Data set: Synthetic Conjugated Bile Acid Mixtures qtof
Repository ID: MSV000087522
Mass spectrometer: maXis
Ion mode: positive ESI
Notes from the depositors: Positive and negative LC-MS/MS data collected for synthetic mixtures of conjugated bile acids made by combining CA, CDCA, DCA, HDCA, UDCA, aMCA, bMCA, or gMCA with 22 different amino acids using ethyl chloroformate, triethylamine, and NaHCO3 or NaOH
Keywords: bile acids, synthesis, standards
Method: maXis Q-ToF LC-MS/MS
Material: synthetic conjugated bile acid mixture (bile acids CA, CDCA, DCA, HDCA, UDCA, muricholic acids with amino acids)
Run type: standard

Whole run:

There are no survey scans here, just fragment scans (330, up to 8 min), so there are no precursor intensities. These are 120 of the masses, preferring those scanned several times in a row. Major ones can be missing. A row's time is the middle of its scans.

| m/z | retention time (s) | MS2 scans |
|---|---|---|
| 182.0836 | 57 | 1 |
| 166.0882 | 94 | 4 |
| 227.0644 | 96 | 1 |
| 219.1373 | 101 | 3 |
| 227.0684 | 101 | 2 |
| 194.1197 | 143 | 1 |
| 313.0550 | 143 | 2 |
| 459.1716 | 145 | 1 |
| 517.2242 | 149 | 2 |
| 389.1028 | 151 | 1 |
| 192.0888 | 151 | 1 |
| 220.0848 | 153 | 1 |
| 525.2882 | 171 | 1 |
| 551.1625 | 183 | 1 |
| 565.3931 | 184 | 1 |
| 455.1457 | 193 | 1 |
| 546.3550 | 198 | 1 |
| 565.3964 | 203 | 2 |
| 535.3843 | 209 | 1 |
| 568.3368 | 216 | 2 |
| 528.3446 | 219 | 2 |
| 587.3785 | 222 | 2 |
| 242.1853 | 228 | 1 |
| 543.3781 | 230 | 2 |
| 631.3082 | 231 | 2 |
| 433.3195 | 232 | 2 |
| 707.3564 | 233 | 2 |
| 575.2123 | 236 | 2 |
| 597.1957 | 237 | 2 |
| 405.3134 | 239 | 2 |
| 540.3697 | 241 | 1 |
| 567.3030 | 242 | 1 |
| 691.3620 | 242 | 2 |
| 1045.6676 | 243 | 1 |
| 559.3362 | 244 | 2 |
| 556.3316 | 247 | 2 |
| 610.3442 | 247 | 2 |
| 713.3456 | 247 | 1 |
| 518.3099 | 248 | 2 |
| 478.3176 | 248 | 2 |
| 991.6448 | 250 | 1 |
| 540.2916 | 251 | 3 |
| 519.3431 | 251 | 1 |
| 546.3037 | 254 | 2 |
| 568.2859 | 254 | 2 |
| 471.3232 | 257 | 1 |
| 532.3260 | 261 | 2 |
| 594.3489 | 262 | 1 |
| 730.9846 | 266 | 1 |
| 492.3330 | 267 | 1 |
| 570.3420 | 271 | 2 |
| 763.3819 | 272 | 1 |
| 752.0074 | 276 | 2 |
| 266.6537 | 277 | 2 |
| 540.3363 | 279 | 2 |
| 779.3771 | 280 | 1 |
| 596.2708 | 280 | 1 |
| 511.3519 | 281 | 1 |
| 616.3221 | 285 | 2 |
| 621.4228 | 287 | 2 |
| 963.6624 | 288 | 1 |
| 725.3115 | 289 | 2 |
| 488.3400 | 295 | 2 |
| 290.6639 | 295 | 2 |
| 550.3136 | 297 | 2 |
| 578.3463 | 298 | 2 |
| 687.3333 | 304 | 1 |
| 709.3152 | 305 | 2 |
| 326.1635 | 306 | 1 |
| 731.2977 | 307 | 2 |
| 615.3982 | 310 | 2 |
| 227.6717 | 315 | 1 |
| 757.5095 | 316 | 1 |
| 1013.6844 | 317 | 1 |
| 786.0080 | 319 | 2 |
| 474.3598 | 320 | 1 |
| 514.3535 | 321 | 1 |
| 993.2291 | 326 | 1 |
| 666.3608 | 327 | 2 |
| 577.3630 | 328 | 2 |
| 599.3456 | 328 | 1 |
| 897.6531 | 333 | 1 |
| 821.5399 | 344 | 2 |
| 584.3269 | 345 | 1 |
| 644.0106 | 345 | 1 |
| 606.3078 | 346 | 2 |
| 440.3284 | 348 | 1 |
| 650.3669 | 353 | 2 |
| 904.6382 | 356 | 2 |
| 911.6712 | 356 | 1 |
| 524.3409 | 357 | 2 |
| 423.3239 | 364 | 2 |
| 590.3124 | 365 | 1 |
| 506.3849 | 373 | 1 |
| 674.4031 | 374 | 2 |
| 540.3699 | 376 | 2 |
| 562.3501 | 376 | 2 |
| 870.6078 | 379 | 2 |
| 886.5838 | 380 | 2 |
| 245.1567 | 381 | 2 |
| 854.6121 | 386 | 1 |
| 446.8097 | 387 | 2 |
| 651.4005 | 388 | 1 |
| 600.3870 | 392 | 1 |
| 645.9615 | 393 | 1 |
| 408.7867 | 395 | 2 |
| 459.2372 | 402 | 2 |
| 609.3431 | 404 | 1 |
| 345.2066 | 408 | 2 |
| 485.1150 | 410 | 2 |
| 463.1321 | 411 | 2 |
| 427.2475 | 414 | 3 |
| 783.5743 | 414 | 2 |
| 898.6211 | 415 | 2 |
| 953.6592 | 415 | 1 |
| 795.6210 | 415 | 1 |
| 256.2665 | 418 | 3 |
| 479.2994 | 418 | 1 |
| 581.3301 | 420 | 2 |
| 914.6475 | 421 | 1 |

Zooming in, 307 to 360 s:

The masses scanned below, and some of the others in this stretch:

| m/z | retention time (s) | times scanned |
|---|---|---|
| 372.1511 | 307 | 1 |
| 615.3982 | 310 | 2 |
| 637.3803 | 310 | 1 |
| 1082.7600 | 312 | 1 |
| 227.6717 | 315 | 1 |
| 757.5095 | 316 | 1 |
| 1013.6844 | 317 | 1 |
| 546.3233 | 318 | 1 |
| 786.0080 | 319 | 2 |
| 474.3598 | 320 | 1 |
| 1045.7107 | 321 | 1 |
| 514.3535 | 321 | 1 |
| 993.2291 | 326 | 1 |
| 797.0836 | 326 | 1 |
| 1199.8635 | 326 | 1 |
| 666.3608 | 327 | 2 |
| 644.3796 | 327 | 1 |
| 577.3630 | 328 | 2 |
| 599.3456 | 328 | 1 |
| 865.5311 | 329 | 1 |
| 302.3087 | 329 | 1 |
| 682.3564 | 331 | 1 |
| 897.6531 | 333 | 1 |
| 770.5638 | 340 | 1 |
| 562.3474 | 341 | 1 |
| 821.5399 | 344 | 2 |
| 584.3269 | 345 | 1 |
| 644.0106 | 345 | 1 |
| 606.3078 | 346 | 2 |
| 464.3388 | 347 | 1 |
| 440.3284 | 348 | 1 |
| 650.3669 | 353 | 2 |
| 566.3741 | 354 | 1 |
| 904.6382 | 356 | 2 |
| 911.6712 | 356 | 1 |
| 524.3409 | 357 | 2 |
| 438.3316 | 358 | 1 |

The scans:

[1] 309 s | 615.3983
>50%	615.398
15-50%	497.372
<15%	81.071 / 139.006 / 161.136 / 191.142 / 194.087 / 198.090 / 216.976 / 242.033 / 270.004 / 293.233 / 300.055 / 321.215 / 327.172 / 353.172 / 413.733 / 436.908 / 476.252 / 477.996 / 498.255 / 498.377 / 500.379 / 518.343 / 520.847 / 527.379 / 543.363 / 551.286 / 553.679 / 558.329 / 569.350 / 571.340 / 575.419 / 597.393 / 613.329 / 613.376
C33H56N2NaO7+; most likely C33H56N2O7 as [M+Na]+. No structure assigned. This ion alone may not settle the call. Estimated probability 0.71.

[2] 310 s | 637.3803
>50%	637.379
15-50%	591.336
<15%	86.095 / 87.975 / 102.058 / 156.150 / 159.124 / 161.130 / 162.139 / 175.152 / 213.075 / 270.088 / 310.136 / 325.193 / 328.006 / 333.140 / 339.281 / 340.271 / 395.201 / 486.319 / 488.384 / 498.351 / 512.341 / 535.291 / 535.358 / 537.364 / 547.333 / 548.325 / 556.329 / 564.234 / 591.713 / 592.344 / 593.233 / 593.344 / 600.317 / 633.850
Elutes with scan 1, and the two masses fit one molecule, C33H56N2O7, as [M+Na]+ there and [M+2Na-H]+ here. Without that clue: Small ions: 159.124 C6H15N4O+, 156.150 C8H18N3+.

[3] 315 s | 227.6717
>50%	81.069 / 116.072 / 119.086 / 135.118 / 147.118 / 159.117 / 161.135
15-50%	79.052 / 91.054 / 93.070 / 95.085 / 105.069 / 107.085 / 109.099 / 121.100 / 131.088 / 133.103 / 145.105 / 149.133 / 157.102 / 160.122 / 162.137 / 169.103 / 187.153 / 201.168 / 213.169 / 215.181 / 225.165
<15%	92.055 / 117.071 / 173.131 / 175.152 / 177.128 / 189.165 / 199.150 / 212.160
Unknown.

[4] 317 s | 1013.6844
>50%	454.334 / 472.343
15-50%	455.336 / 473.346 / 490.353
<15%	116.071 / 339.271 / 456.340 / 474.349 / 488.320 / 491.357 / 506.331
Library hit: Asn-UDCA; C28H46N2O6; [2M+H]+; CC(CCC(=O)NC(CC(N)=O)C(=O)O)C1CCC2C3C(O)CC4CC(O)CCC4(C)C3CCC12C.

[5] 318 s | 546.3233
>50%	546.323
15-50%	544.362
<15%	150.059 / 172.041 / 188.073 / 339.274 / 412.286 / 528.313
Ion formula C29H49NNaO5S+; adduct and structure open.

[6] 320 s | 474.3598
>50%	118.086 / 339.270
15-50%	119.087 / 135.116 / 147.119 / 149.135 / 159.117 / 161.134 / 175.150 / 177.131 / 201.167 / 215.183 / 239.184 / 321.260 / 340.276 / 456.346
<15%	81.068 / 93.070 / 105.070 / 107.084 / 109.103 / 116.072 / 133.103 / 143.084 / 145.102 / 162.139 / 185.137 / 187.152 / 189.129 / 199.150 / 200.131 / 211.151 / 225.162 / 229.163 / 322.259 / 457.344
Tentative composition C29H48NO4+. The call may need more than this one scan.

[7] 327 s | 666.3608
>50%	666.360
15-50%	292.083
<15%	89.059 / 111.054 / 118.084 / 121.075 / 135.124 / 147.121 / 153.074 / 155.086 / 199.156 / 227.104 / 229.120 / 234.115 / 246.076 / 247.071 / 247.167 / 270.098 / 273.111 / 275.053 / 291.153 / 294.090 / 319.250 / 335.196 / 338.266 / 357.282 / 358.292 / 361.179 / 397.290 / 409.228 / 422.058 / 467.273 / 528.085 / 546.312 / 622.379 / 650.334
Small ions: 155.086 C12H11+, 89.059 C4H9O2+.

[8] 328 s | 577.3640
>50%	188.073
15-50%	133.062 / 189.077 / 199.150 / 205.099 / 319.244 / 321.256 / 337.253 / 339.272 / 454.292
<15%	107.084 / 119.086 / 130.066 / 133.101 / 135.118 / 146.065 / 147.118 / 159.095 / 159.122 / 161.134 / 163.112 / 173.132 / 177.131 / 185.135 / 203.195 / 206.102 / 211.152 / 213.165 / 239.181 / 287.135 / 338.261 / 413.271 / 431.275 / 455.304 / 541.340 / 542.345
Ion formula C35H49N2O5+; adduct and structure open.

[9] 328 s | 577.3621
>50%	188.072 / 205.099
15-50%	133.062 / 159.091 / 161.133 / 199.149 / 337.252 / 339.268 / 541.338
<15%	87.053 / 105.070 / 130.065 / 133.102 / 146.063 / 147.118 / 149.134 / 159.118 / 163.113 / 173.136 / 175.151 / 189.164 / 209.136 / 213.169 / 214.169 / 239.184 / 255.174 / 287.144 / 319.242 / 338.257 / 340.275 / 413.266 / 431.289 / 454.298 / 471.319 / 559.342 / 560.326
Ion formula C35H49N2O5+; adduct and structure open. Estimated probability 0.99.
Chance of each structure for C35H48N2O5 [M+H]+:
- 28% CC(CCC(=O)NC(Cc1c[nH]c2ccccc12)C(=O)O)C1CCC2C3C(=O)CC4CC(O)CCC4(C)C3CCC12C
- 4% CC(CCC(=O)NC(Cc1c[nH]c2ccccc12)C(=O)O)C1CCC2C3CCC4CC(=O)CCC4(C)C3CC(O)C12C (in silico)
- 68% something else

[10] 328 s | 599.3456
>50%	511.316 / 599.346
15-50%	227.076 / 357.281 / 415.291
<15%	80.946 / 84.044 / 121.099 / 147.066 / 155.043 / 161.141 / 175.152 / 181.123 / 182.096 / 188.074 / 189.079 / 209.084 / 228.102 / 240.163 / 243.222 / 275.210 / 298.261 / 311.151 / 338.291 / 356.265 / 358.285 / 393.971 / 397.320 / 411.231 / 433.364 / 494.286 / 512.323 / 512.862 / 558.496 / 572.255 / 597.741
Ion formula C35H48N2NaO5+; adduct and structure open. This ion alone may not settle the call. Estimated probability 0.97.

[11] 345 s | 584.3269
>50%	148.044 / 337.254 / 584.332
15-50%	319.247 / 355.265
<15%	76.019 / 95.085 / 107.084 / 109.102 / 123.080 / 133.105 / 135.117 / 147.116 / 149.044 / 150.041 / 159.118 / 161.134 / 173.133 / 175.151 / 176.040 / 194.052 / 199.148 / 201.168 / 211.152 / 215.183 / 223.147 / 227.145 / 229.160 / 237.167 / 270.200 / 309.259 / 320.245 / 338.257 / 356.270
Small ions: 173.133 C13H17+, 159.118 C12H15+, 135.117 C10H15+.

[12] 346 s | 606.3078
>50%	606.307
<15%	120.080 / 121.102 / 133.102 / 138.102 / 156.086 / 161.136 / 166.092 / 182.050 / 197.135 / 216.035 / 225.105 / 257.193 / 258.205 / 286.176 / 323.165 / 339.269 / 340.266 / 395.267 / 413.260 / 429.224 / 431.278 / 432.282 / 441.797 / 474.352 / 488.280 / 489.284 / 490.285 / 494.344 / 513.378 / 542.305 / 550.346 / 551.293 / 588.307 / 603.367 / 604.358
Small ions: 133.102 C10H13+, 121.102 C9H13+.

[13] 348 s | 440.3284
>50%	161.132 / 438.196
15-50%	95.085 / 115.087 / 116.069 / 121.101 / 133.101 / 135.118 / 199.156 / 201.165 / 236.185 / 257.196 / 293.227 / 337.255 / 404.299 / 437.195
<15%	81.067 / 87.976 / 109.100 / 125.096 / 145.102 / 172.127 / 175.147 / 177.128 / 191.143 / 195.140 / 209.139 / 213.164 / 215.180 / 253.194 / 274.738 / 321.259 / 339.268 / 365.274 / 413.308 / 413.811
Small ions: 161.132 C12H17+, 145.102 C11H13+, 115.087 C5H11N2O+, 95.085 C7H11+.

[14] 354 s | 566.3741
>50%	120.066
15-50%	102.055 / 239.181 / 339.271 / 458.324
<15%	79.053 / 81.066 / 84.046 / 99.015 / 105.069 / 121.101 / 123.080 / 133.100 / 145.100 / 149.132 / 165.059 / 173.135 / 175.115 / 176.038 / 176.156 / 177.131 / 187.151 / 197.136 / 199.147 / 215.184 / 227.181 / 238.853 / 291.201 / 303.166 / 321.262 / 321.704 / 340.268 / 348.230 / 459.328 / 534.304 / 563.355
Small ions: 149.132 C11H17+, 121.101 C9H13+, 120.066 C4H10NO3+, 102.055 C4H8NO2+.

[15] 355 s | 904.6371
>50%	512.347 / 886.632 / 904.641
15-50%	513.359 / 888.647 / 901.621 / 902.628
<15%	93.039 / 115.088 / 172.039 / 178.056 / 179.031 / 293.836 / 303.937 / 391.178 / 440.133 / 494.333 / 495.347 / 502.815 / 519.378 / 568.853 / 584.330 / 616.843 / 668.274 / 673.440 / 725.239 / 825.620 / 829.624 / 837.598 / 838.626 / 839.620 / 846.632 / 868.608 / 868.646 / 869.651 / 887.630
Neutral losses: H2O to 886.632. Small ions: 115.088 C5H11N2O+.

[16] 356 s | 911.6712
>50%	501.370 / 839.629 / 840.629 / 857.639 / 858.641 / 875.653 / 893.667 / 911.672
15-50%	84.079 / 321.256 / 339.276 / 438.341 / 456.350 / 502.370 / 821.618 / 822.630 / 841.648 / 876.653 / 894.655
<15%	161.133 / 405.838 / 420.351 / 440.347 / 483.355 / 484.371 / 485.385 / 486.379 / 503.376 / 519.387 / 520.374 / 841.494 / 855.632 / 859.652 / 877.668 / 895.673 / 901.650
Neutral losses: 2 H2O to 875.653, 3 H2O to 857.639. Small ions: 161.133 C12H17+.

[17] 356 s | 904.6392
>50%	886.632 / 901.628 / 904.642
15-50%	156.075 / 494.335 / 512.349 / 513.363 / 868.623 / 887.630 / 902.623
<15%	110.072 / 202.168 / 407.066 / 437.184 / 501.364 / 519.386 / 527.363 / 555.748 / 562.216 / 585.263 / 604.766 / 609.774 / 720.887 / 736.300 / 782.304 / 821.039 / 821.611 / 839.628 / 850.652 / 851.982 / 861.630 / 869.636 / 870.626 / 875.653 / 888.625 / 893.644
Neutral losses: H2O to 886.632, 2 H2O to 868.623.

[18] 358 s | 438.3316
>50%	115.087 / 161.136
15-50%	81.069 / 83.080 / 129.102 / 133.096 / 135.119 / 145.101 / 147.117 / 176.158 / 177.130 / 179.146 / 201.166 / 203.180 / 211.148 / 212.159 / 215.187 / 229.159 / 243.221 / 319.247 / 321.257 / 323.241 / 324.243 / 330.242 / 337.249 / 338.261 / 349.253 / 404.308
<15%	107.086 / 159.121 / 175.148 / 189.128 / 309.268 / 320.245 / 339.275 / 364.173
Small ions: 147.117 C11H15+, 145.101 C11H13+, 115.087 C5H11N2O+, 107.086 C8H11+.

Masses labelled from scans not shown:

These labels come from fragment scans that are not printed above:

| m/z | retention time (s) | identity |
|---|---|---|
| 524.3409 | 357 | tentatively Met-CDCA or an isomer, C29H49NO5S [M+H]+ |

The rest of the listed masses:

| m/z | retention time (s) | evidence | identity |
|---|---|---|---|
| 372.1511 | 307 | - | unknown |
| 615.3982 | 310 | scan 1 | probably C33H56N2O7 [M+Na]+ |
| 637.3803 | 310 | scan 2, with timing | probably [M+2Na-H]+ of the molecule that gives 615.3982 (C33H56N2O7) |
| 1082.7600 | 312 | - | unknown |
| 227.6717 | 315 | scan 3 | unknown |
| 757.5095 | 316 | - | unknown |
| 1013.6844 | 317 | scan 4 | putatively Asn-UDCA, C28H46N2O6 [2M+H]+ |
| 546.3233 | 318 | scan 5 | probably C29H49NNaO5S+ |
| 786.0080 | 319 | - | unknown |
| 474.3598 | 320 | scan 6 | tentatively C29H48NO4+ |
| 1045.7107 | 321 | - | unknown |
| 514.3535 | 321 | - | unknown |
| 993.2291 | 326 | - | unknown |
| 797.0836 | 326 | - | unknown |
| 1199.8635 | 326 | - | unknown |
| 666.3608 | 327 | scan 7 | unknown |
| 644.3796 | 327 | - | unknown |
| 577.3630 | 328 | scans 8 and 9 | probably C35H49N2O5+ |
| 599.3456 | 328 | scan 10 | probably C35H48N2NaO5+ |
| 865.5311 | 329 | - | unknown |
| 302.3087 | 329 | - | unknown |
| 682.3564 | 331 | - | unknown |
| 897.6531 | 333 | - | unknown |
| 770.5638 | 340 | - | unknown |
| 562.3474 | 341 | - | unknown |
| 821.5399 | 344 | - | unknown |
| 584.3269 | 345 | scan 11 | unknown |
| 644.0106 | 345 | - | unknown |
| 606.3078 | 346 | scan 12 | unknown |
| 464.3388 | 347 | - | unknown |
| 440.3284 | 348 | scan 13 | unknown |
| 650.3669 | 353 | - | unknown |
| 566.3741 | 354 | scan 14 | unknown |
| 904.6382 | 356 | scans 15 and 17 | unknown |
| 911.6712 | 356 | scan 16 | unknown |
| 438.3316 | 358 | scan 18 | unknown |

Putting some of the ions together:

- At 310 s, 2 masses probably come from one molecule, C33H56N2O7: 615.3982 [M+Na]+ and 637.3803 [M+2Na-H]+.